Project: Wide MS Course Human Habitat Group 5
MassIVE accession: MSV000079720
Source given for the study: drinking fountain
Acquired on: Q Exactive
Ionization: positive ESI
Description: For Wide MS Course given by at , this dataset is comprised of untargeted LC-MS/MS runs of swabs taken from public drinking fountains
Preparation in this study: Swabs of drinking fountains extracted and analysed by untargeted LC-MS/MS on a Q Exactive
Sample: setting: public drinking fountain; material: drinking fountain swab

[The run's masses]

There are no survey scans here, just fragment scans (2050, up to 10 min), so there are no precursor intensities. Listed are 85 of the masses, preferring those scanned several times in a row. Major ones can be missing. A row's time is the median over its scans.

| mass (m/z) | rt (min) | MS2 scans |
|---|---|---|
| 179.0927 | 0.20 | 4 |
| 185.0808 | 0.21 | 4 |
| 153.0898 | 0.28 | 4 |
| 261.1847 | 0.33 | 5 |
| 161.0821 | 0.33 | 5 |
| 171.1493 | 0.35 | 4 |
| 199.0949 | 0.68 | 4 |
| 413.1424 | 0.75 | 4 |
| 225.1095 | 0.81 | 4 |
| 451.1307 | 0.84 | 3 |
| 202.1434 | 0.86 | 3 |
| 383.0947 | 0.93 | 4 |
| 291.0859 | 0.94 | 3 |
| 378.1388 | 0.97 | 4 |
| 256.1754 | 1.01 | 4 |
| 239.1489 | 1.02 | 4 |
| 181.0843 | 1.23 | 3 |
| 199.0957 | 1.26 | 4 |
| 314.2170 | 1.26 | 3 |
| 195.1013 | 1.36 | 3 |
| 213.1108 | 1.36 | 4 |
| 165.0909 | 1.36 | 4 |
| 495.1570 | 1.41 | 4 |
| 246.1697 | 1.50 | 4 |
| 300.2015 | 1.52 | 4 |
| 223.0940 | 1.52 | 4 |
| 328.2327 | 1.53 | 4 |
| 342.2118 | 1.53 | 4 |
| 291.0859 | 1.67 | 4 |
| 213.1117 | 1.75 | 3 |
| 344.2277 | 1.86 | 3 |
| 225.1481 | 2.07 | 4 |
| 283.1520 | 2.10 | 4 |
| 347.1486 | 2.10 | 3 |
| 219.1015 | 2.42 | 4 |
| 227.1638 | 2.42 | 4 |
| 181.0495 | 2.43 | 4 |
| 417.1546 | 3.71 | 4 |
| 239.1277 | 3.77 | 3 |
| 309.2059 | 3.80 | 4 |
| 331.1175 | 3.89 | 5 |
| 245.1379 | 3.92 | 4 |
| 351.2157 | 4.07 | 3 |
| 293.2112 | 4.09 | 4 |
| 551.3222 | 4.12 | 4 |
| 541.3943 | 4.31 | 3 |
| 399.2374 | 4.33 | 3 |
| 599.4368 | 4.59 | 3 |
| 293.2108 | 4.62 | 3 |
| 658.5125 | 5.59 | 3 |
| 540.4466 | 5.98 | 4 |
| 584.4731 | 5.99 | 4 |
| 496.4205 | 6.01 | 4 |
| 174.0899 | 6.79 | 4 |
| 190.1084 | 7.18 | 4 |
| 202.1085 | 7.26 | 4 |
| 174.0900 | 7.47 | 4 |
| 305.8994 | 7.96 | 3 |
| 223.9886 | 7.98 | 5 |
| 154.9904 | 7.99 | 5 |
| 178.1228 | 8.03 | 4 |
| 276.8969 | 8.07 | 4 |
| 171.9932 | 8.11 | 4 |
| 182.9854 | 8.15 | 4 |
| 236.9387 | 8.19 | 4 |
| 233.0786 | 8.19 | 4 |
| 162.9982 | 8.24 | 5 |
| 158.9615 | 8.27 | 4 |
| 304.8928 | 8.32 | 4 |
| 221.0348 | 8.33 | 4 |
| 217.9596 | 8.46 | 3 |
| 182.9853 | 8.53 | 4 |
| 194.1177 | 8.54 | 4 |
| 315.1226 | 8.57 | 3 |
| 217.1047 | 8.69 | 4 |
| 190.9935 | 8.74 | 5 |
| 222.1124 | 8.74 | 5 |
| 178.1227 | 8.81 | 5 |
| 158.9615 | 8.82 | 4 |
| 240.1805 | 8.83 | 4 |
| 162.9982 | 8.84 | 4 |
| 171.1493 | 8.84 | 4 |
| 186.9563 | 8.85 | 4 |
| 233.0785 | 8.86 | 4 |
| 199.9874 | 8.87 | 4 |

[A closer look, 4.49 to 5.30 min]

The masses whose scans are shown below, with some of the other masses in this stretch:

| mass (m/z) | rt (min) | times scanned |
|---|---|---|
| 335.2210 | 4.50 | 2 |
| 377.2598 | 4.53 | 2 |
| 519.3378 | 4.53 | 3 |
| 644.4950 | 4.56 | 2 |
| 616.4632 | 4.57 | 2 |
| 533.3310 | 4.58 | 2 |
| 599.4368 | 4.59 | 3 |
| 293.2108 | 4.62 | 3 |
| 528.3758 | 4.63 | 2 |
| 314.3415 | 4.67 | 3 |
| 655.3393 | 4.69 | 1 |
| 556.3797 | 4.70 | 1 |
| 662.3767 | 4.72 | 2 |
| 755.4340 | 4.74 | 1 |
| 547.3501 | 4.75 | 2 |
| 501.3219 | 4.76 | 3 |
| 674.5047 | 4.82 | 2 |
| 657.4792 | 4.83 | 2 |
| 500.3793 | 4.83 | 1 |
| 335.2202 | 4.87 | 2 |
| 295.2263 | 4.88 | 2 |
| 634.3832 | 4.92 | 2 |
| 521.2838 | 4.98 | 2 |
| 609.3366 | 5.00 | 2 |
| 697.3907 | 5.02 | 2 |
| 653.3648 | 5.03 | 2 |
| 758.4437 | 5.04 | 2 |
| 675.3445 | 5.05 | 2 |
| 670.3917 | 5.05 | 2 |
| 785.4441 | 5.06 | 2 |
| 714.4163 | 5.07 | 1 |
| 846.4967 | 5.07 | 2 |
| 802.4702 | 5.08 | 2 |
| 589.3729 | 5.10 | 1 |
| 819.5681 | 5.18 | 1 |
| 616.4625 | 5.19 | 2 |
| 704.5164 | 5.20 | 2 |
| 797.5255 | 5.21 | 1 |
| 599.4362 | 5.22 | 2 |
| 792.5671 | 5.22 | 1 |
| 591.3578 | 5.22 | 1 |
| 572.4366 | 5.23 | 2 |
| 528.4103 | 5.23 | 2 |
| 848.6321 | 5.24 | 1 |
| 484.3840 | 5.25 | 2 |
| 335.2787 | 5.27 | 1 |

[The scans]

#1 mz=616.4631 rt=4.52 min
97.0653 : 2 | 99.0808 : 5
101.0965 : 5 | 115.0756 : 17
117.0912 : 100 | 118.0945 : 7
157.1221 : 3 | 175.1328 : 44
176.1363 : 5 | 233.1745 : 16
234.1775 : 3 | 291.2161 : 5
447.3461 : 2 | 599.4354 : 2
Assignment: PPG (10), CC(O)COC(C)COC(C)COC(C)COC(C)COC(C)COC(C)COC(C)COC(C)COC(C)CO or a close isomer (C30H62O11, [M+NH4]+).
Fragment ions: m/z 291.2161 C15H31O5+; m/z 233.1745 C12H25O4+; m/z 175.1328 C9H19O3+; m/z 117.0912 C6H13O2+; m/z 115.0756 C6H11O2+; m/z 101.0965 C6H13O+; m/z 99.0808 C6H11O+
Ranked candidates for C30H62O11 [M+NH4]+: PPG (10), CC(O)COC(C)COC(C)COC(C)COC(C)COC(C)COC(C)COC(C)COC(C)COC(C)CO (48%); CC(O)COC(C)COC(C)COC(C)COC(C)COCC(C)OCC(C)OCC(C)OCC(C)OCC(C)O (10%); not listed (42%)

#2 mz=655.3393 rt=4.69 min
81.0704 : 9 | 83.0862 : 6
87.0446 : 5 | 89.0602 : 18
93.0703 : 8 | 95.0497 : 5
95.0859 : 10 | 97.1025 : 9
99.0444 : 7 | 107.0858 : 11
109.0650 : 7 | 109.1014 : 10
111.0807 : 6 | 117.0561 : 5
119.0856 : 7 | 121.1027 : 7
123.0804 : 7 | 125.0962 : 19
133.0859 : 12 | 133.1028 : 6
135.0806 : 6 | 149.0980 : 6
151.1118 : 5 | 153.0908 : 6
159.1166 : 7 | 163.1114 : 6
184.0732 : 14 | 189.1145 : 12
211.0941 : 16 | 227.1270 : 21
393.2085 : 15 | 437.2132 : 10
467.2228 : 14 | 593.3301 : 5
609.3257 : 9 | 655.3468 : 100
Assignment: Low-mass fragments fit 159.1166 C12H15+, 151.1118 C10H15O+, 135.0806 C9H11O+, 125.0962 C8H13O+, 123.0804 C8H11O+, 119.0856 C9H11+, 111.0807 C7H11O+, 109.1014 C8H13+, 109.0650 C7H9O+, 107.0858 C8H11+, 99.0444 C5H7O2+, 95.0859 C7H11+, 95.0497 C6H7O+, 93.0703 C7H9+, 89.0602 C4H9O2+, 87.0446 C4H7O2+, 83.0862 C6H11+, 81.0704 C6H9+. Possible markers: 89.0602 (polyethylene glycol unit).

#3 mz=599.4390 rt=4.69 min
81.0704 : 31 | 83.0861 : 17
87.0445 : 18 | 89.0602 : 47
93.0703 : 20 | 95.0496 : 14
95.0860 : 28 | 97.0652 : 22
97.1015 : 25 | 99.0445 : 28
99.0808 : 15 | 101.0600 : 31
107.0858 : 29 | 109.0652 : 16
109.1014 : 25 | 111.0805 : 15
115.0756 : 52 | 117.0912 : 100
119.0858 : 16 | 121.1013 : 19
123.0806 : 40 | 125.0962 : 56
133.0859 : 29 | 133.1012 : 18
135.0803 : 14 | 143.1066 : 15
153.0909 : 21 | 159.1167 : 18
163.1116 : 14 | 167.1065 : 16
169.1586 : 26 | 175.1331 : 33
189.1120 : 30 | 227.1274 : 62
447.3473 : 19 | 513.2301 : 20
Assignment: Elutes with scan 1, and together they fit one molecule, C30H62O11, as [M+NH4]+ there and [M+H]+ here. From this scan alone: Low-mass fragments fit 169.1586 C11H21O+, 163.1116 C11H15O+, 159.1167 C12H15+, 143.1066 C8H15O2+, 135.0803 C9H11O+, 125.0962 C8H13O+, 123.0806 C8H11O+, 121.1013 C9H13+, 119.0858 C9H11+, 117.0912 C6H13O2+, 115.0756 C6H11O2+, 111.0805 C7H11O+, 109.1014 C8H13+, 109.0652 C7H9O+, 107.0858 C8H11+, 101.0600 C5H9O2+, 99.0808 C6H11O+, 99.0445 C5H7O2+, 97.1015 C7H13+, 97.0652 C6H9O+, 95.0860 C7H11+, 95.0496 C6H7O+, 93.0703 C7H9+, 89.0602 C4H9O2+, 87.0445 C4H7O2+, 83.0861 C6H11+, 81.0704 C6H9+. Possible markers: 89.0602 (polyethylene glycol unit).

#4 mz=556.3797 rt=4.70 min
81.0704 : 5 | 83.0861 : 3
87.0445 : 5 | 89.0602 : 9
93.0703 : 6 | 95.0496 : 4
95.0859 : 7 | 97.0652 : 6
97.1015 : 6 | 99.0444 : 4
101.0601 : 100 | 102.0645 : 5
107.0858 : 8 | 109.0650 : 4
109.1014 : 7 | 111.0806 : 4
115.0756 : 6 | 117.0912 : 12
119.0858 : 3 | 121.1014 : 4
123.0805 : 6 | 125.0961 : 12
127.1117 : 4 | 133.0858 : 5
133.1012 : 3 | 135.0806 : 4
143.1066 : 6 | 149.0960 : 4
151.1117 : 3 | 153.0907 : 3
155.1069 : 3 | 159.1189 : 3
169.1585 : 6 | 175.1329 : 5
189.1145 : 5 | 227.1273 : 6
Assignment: Low-mass fragments fit 169.1585 C11H21O+, 143.1066 C8H15O2+, 125.0961 C8H13O+, 123.0805 C8H11O+, 117.0912 C6H13O2+, 115.0756 C6H11O2+, 109.1014 C8H13+, 107.0858 C8H11+, 101.0601 C5H9O2+, 97.1015 C7H13+, 97.0652 C6H9O+, 95.0859 C7H11+, 93.0703 C7H9+, 89.0602 C4H9O2+, 87.0445 C4H7O2+, 81.0704 C6H9+.

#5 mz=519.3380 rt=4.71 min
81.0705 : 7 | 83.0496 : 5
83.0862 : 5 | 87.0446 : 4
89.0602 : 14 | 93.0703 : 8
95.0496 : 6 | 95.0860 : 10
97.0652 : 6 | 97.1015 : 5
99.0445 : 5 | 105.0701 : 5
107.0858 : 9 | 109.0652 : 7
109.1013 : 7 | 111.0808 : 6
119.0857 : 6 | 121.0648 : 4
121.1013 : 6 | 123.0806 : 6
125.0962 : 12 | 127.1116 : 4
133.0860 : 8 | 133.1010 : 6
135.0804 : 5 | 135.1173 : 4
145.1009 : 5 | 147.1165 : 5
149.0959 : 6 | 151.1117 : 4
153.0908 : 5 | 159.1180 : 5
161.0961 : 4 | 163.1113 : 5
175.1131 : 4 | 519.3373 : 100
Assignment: Low-mass fragments fit 151.1117 C10H15O+, 149.0959 C10H13O+, 147.1165 C11H15+, 145.1009 C11H13+, 135.1173 C10H15+, 135.0804 C9H11O+, 127.1116 C8H15O+, 125.0962 C8H13O+, 123.0806 C8H11O+, 121.1013 C9H13+, 121.0648 C8H9O+, 119.0857 C9H11+, 111.0808 C7H11O+, 109.1013 C8H13+, 109.0652 C7H9O+, 107.0858 C8H11+, 105.0701 C8H9+, 99.0445 C5H7O2+, 97.1015 C7H13+, 97.0652 C6H9O+, 95.0860 C7H11+, 95.0496 C6H7O+, 93.0703 C7H9+, 89.0602 C4H9O2+, 87.0446 C4H7O2+, 83.0862 C6H11+, 83.0496 C5H7O+, 81.0705 C6H9+. Possible markers: 89.0602 (polyethylene glycol unit).

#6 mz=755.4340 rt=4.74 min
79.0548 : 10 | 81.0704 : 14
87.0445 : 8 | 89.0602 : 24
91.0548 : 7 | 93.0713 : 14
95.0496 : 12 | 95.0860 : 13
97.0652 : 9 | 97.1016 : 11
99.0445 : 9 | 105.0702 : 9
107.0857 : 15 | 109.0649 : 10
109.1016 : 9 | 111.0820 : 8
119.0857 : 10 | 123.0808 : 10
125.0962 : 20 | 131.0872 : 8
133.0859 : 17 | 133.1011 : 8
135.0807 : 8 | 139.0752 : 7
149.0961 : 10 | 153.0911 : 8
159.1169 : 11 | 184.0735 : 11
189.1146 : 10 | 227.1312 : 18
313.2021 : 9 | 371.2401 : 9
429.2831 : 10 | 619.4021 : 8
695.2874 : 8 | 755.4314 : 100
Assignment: Low-mass fragments fit 159.1169 C12H15+, 149.0961 C10H13O+, 135.0807 C9H11O+, 125.0962 C8H13O+, 123.0808 C8H11O+, 119.0857 C9H11+, 109.1016 C8H13+, 109.0649 C7H9O+, 107.0857 C8H11+, 105.0702 C8H9+, 99.0445 C5H7O2+, 97.1016 C7H13+, 97.0652 C6H9O+, 95.0860 C7H11+, 95.0496 C6H7O+, 91.0548 C7H7+, 89.0602 C4H9O2+, 87.0445 C4H7O2+, 81.0704 C6H9+, 79.0548 C6H7+. Possible markers: 91.0548 (benzyl or tropylium), 89.0602 (polyethylene glycol unit).

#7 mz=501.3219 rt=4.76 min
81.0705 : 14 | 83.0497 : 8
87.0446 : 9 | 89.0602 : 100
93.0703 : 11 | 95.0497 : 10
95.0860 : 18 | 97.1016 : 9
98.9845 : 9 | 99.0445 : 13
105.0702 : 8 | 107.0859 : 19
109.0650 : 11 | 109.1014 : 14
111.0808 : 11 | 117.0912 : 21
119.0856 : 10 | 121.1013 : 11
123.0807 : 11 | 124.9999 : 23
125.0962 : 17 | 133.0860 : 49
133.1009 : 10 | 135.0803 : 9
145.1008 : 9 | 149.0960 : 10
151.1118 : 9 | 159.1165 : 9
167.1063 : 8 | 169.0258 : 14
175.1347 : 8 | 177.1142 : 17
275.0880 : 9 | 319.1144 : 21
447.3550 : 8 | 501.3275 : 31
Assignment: Tentative composition C30H45O6+. This ion alone may not settle the call.
Fragment ions: m/z 167.1063 C10H15O2+; m/z 159.1165 C12H15+; m/z 151.1118 C10H15O+; m/z 149.0960 C10H13O+; m/z 145.1008 C11H13+; m/z 135.0803 C9H11O+; m/z 125.0962 C8H13O+; m/z 123.0807 C8H11O+; m/z 121.1013 C9H13+; m/z 119.0856 C9H11+; m/z 117.0912 C6H13O2+; m/z 111.0808 C7H11O+; m/z 109.1014 C8H13+; m/z 109.0650 C7H9O+; m/z 107.0859 C8H11+; m/z 105.0702 C8H9+; m/z 99.0445 C5H7O2+; m/z 97.1016 C7H13+; m/z 95.0860 C7H11+; m/z 95.0497 C6H7O+; m/z 93.0703 C7H9+; m/z 87.0446 C4H7O2+; m/z 83.0497 C5H7O+; m/z 81.0705 C6H9+

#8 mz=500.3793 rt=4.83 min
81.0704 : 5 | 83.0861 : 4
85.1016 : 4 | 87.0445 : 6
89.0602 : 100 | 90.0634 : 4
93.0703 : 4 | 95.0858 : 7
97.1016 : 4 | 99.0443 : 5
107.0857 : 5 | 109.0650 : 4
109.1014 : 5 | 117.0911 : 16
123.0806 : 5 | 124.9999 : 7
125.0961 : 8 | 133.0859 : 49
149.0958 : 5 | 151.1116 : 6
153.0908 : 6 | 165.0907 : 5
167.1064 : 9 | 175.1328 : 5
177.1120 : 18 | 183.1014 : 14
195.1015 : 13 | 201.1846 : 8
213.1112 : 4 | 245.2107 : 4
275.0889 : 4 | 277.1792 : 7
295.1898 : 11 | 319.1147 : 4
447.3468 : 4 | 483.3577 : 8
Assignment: Ion C24H54NO9+, likely [M+NH4]+ of C24H50O9; structure open. Likely class: Organooxygen compounds. This scan alone may not settle the call.
Fragment ions: m/z 245.2107 C14H29O3+; m/z 201.1846 C12H25O2+; m/z 195.1015 C11H15O3+; m/z 183.1014 C10H15O3+; m/z 177.1120 C8H17O4+; m/z 175.1328 C9H19O3+; m/z 167.1064 C10H15O2+; m/z 165.0907 C10H13O2+; m/z 153.0908 C9H13O2+; m/z 151.1116 C10H15O+; m/z 149.0958 C10H13O+; m/z 125.0961 C8H13O+; m/z 123.0806 C8H11O+; m/z 117.0911 C6H13O2+; m/z 109.1014 C8H13+; m/z 109.0650 C7H9O+; m/z 107.0857 C8H11+; m/z 99.0443 C5H7O2+; m/z 95.0858 C7H11+; m/z 93.0703 C7H9+; m/z 89.0602 C4H9O2+; m/z 87.0445 C4H7O2+; m/z 85.1016 C6H13+; m/z 83.0861 C6H11+; m/z 81.0704 C6H9+
Ranked candidates for C24H50O9 [M+NH4]+: CCCCCCCCOCCOCCOCCOCCOCCOCCOCCOCCO (30%); not listed (70%)

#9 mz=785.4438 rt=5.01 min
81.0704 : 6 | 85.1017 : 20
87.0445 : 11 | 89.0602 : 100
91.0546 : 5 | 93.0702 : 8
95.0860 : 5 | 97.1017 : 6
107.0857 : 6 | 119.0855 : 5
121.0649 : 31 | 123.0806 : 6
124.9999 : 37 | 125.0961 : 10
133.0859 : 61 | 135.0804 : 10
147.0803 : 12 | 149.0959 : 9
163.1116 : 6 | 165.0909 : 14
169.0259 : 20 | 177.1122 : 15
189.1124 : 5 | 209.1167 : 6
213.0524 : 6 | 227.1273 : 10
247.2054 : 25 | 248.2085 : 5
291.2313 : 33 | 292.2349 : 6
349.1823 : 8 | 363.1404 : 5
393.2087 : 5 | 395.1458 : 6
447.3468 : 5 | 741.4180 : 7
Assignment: Low-mass fragments fit 163.1116 C11H15O+, 149.0959 C10H13O+, 135.0804 C9H11O+, 125.0961 C8H13O+, 123.0806 C8H11O+, 121.0649 C8H9O+, 119.0855 C9H11+, 107.0857 C8H11+, 97.1017 C7H13+, 93.0702 C7H9+, 91.0546 C7H7+, 89.0602 C4H9O2+, 87.0445 C4H7O2+, 85.1017 C6H13+, 81.0704 C6H9+. Possible markers: 89.0602 (polyethylene glycol unit).

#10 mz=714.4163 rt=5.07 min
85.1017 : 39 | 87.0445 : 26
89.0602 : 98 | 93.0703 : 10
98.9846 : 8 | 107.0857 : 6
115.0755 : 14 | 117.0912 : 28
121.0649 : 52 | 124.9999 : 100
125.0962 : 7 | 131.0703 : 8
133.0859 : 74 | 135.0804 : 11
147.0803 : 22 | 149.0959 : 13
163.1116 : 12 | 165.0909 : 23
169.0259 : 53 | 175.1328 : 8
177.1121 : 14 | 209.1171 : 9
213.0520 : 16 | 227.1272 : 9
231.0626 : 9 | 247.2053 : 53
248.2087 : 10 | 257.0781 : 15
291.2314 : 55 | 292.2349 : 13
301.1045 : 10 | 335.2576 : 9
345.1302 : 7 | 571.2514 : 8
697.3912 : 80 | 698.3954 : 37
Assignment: Tentative composition C33H65NO13P+.
Fragment ions: m/z 697.3912 C33H62O13P+ (NH3 lost); m/z 571.2514 C24H44O13P+; m/z 345.1302 C12H26O9P+; m/z 335.2576 C21H35O3+; m/z 301.1045 C10H22O8P+; m/z 291.2314 C19H31O2+; m/z 257.0781 C8H18O7P+; m/z 247.2053 C17H27O+; m/z 231.0626 C6H16O7P+; m/z 227.1272 C12H19O4+; m/z 213.0520 C6H14O6P+; m/z 209.1171 C12H17O3+; m/z 177.1121 C8H17O4+; m/z 175.1328 C9H19O3+; m/z 169.0259 C4H10O5P+; m/z 165.0909 C10H13O2+; m/z 163.1116 C11H15O+; m/z 149.0959 C10H13O+; m/z 147.0803 C10H11O+; m/z 135.0804 C9H11O+; m/z 131.0703 C6H11O3+; m/z 125.0962 C8H13O+; m/z 124.9999 C2H6O4P+; m/z 121.0649 C8H9O+; m/z 117.0912 C6H13O2+; m/z 115.0755 C6H11O2+; m/z 107.0857 C8H11+; m/z 98.9846 H4O4P+; m/z 93.0703 C7H9+; m/z 89.0602 C4H9O2+; m/z 87.0445 C4H7O2+; m/z 85.1017 C6H13+
Ranked candidates for C33H61O13P [M+NH4]+: CCCCCCCCCc1ccc(OCCOCCOCCOCCOCCOCCOCCOCCOCCOP(=O)(O)O)cc1 (30%); CCCCCCCCCc1ccccc1OCCOCCOCCOCCOCCOCCOCCOCCOCCOP(=O)(O)O (7%); not listed (63%)

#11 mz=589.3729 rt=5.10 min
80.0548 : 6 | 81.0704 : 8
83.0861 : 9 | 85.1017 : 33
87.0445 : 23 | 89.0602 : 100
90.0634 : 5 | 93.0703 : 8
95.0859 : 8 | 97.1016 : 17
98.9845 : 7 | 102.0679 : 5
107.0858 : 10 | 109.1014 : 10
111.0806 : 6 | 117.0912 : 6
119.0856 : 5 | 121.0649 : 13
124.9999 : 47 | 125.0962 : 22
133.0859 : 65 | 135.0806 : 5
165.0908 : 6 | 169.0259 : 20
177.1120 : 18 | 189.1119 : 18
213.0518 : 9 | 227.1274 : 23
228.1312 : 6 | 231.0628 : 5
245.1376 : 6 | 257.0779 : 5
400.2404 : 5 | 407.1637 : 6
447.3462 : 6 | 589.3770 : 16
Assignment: Low-mass fragments fit 125.0962 C8H13O+, 121.0649 C8H9O+, 117.0912 C6H13O2+, 111.0806 C7H11O+, 109.1014 C8H13+, 107.0858 C8H11+, 97.1016 C7H13+, 95.0859 C7H11+, 93.0703 C7H9+, 89.0602 C4H9O2+, 87.0445 C4H7O2+, 85.1017 C6H13+, 83.0861 C6H11+, 81.0704 C6H9+. Possible markers: 89.0602 (polyethylene glycol unit).

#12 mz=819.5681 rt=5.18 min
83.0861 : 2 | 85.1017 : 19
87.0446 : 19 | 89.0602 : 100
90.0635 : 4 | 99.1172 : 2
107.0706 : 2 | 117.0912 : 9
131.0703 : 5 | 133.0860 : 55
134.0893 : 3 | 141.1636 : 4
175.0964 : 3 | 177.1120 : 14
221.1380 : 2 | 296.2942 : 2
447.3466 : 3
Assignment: Tentative composition C40H83O16+. Likely class: Organooxygen compounds.
Fragment ions: m/z 177.1120 C8H17O4+; m/z 131.0703 C6H11O3+; m/z 117.0912 C6H13O2+; m/z 89.0602 C4H9O2+; m/z 87.0446 C4H7O2+; m/z 85.1017 C6H13+

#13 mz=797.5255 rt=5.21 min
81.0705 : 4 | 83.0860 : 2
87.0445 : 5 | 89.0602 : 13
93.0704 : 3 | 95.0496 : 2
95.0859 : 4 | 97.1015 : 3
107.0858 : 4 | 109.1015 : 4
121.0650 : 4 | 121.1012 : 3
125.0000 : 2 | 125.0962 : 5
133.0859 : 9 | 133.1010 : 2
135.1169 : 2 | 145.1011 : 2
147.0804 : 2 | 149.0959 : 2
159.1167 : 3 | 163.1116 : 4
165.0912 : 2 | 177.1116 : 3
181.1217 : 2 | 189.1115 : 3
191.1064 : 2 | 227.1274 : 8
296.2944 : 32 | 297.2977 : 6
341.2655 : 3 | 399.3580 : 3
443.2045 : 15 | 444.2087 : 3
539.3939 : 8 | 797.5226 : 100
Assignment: Composition C38H78NaO15+; not identified further. Likely class: Organooxygen compounds. This ion alone may not settle the call.
Fragment ions: m/z 797.5226 C38H78NaO15+ (precursor); m/z 341.2655 C18H38NaO4+; m/z 227.1274 C12H19O4+; m/z 191.1064 C12H15O2+; m/z 189.1115 C9H17O4+; m/z 181.1217 C11H17O2+; m/z 177.1116 C8H17O4+; m/z 165.0912 C10H13O2+; m/z 163.1116 C11H15O+; m/z 159.1167 C12H15+; m/z 149.0959 C10H13O+; m/z 147.0804 C10H11O+; m/z 145.1011 C11H13+; m/z 135.1169 C10H15+; m/z 125.0962 C8H13O+; m/z 121.1012 C9H13+; m/z 121.0650 C8H9O+; m/z 109.1015 C8H13+; m/z 107.0858 C8H11+; m/z 97.1015 C7H13+; m/z 95.0859 C7H11+; m/z 95.0496 C6H7O+; m/z 93.0704 C7H9+; m/z 89.0602 C4H9O2+; m/z 87.0445 C4H7O2+; m/z 83.0860 C6H11+; m/z 81.0705 C6H9+

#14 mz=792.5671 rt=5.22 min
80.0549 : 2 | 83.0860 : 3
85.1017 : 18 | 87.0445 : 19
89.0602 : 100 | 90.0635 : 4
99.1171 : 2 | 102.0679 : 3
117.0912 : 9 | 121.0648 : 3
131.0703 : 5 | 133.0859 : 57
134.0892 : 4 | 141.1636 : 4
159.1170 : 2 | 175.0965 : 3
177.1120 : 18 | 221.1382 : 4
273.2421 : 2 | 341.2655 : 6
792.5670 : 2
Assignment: [M+NH4]+ of C38H78O15; a weak lead is CCCCCCCCCCOCCOCCOCCOCCOCCOCCOCCOCCOCCOCCOCCOCCOCCOCCO or something close to it. Likely class: Organooxygen compounds.
Fragment ions: m/z 792.5670 C38H82NO15+ (precursor); m/z 177.1120 C8H17O4+; m/z 131.0703 C6H11O3+; m/z 117.0912 C6H13O2+; m/z 89.0602 C4H9O2+; m/z 87.0445 C4H7O2+; m/z 85.1017 C6H13+

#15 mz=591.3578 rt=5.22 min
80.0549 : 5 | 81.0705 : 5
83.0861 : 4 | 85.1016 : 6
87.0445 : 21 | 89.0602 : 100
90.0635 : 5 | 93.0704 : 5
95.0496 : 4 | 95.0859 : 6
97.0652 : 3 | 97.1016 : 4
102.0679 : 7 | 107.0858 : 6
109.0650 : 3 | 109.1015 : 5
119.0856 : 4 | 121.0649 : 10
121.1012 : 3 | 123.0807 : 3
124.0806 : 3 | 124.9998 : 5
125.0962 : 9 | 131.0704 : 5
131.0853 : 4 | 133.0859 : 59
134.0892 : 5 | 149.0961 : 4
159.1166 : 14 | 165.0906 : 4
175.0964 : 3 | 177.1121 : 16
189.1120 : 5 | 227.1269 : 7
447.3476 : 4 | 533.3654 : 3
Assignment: [M+H]+ of C26H54O14, probably HO-PEG13-OH, OCCOCCOCCOCCOCCOCCOCCOCCOCCOCCOCCOCCOCCO.
Fragment ions: m/z 227.1269 C12H19O4+; m/z 189.1120 C9H17O4+; m/z 177.1121 C8H17O4+ from *CCOCCOCCOCCO; m/z 165.0906 C10H13O2+; m/z 159.1166 C12H15+; m/z 149.0961 C10H13O+; m/z 131.0704 C6H11O3+; m/z 125.0962 C8H13O+; m/z 121.0649 C8H9O+; m/z 119.0856 C9H11+; m/z 109.1015 C8H13+; m/z 107.0858 C8H11+; m/z 97.1016 C7H13+; m/z 95.0859 C7H11+; m/z 95.0496 C6H7O+; m/z 93.0704 C7H9+; m/z 89.0602 C4H9O2+ from *CCOCCO; m/z 87.0445 C4H7O2+; m/z 85.1016 C6H13+; m/z 81.0705 C6H9+
Ranked candidates for C26H54O14 [M+H]+: HO-PEG13-OH, OCCOCCOCCOCCOCCOCCOCCOCCOCCOCCOCCOCCOCCO (89%); not listed (11%)

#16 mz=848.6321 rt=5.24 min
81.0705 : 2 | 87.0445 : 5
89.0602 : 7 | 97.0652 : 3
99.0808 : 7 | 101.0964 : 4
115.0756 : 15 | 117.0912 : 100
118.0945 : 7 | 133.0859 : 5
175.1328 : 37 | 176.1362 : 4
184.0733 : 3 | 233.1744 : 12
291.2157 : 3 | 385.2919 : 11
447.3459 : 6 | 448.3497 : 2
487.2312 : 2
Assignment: [M+NH4]+ of C42H86O15, probably CC(O)COC(C)COC(C)COC(C)COC(C)COC(C)COC(C)COC(C)COC(C)COC(C)COC(C)COC(C)COC(C)COC(C)CO. Likely class: Organooxygen compounds.
Fragment ions: m/z 447.3459 C28H47O4+; m/z 233.1744 C12H25O4+; m/z 175.1328 C9H19O3+; m/z 117.0912 C6H13O2+; m/z 115.0756 C6H11O2+; m/z 101.0964 C6H13O+; m/z 99.0808 C6H11O+; m/z 89.0602 C4H9O2+ from *COC(C)CO; m/z 87.0445 C4H7O2+
Ranked candidates for C42H86O15 [M+NH4]+: CC(O)COC(C)COC(C)COC(C)COC(C)COC(C)COC(C)COC(C)COC(C)COC(C)COC(C)COC(C)COC(C)COC(C)CO (77%); not listed (23%)

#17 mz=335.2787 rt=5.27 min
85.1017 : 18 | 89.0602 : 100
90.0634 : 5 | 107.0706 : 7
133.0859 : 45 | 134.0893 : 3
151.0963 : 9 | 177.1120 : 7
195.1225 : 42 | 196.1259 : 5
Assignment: [M+H]+ of C18H38O5; a weak lead is 2-[2-[2-(2-decoxyethoxy)ethoxy]ethoxy]ethanol, CCCCCCCCCCOCCOCCOCCOCCO or something close to it. Likely class: Organooxygen compounds.
Fragment ions: m/z 195.1225 C8H19O5+; m/z 151.0963 C6H15O4+; m/z 107.0706 C4H11O3+; m/z 85.1017 C6H13+

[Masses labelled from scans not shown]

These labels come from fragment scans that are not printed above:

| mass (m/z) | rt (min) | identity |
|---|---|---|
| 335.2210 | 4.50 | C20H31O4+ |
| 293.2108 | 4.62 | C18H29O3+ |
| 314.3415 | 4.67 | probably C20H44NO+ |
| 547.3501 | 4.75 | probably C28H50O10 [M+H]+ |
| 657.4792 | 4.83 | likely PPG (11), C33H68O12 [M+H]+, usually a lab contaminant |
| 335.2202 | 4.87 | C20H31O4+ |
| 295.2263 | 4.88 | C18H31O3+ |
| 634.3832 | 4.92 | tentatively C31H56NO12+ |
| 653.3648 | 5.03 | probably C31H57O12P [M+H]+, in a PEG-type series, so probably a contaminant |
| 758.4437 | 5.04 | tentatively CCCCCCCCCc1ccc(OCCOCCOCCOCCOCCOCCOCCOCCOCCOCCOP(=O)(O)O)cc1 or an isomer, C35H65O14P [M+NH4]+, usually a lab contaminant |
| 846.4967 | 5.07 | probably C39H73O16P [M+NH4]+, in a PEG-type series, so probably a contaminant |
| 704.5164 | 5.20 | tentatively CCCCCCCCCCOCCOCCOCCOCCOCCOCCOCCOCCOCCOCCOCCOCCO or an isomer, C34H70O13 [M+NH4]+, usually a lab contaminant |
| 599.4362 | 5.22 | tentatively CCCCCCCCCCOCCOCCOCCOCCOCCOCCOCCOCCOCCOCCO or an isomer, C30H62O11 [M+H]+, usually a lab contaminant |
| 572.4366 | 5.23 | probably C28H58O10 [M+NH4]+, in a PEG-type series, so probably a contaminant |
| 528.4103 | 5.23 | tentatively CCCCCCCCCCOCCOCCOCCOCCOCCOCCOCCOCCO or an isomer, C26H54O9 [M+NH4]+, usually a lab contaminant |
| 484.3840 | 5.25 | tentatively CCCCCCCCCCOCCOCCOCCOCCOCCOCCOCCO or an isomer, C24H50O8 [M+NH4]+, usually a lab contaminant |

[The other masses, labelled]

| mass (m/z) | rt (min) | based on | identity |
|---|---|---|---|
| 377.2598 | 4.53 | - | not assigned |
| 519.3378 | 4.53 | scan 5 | not assigned |
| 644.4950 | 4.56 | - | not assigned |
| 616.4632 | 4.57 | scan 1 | PPG (10) or an isomer, C30H62O11 [M+NH4]+, usually a lab contaminant |
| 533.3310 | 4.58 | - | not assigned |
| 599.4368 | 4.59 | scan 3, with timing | probably [M+H]+ of the molecule that gives 616.4632 (PPG (10) or an isomer), usually a lab contaminant |
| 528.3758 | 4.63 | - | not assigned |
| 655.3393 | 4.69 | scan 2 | not assigned |
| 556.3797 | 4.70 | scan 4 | not assigned |
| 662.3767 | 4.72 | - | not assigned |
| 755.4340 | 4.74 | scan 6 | not assigned |
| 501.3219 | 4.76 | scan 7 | tentatively C30H45O6+ |
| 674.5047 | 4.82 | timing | probably [M+NH4]+ of the molecule that gives 657.4792 (likely PPG (11)), usually a lab contaminant |
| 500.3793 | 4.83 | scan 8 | probably C24H50O9 [M+NH4]+ |
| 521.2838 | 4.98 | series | probably an ethoxylated polymer, in a series 44.026 Da apart in neutral mass |
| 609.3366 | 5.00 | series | probably an ethoxylated polymer, in a series 44.026 Da apart in neutral mass |
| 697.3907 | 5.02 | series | probably an ethoxylated polymer, in a series 44.026 Da apart in neutral mass |
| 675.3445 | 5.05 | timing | probably [M+Na]+ of the molecule that gives 653.3648 (C31H57O12P), in a PEG-type series, so probably a contaminant |
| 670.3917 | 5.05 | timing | probably [M+NH4]+ of the molecule that gives 653.3648 (C31H57O12P), in a PEG-type series, so probably a contaminant |
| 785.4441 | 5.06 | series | probably an ethoxylated polymer, in a series 44.026 Da apart in neutral mass |
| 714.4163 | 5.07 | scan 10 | tentatively C33H65NO13P+, in a PEG-type series, so probably a contaminant |
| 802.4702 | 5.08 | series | probably an ethoxylated polymer, in a series 44.026 Da apart in neutral mass |
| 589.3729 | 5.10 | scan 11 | not assigned |
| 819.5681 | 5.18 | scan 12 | tentatively C40H83O16+, in a PEG-type series, so probably a contaminant |
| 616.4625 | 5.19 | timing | probably [M+NH4]+ of the molecule that gives 599.4362 (tentatively CCCCCCCCCCOCCOCCOCCOCCOCCOCCOCCOCCOCCOCCO or an isomer), usually a lab contaminant |
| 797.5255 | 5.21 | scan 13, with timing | probably [M+Na]+ of the molecule that gives 792.5671 (C38H78O15), usually a lab contaminant |
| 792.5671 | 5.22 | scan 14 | tentatively CCCCCCCCCCOCCOCCOCCOCCOCCOCCOCCOCCOCCOCCOCCOCCOCCOCCO or an isomer, C38H78O15 [M+NH4]+, usually a lab contaminant |
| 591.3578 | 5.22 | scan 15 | likely HO-PEG13-OH, C26H54O14 [M+H]+, usually a lab contaminant |
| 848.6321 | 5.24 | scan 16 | likely CC(O)COC(C)COC(C)COC(C)COC(C)COC(C)COC(C)COC(C)COC(C)COC(C)COC(C)COC(C)COC(C)COC(C)CO, C42H86O15 [M+NH4]+, usually a lab contaminant |
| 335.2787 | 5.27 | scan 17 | tentatively 2-[2-[2-(2-decoxyethoxy)ethoxy]ethoxy]ethanol or an isomer, C18H38O5 [M+H]+, usually a lab contaminant |

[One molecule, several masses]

- At 4.57 min, 2 masses probably come from one molecule, PPG (10) or an isomer (C30H62O11), usually a lab contaminant: 616.4632 [M+NH4]+ and 599.4368 [M+H]+.
- At 4.83 min, 2 masses probably come from one molecule, likely PPG (11) (C33H68O12), usually a lab contaminant: 657.4792 [M+H]+ and 674.5047 [M+NH4]+.
- At 5.03 min, 3 masses probably come from one molecule, C31H57O12P, in a PEG-type series, so probably a contaminant: 653.3648 [M+H]+, 675.3445 [M+Na]+ and 670.3917 [M+NH4]+.
- At 5.22 min, 2 masses probably come from one molecule, tentatively CCCCCCCCCCOCCOCCOCCOCCOCCOCCOCCOCCOCCOCCO or an isomer (C30H62O11), usually a lab contaminant: 599.4362 [M+H]+ and 616.4625 [M+NH4]+.
- At 5.22 min, 2 masses probably come from one molecule, tentatively CCCCCCCCCCOCCOCCOCCOCCOCCOCCOCCOCCOCCOCCOCCOCCOCCOCCO or an isomer (C38H78O15), usually a lab contaminant: 792.5671 [M+NH4]+ and 797.5255 [M+Na]+.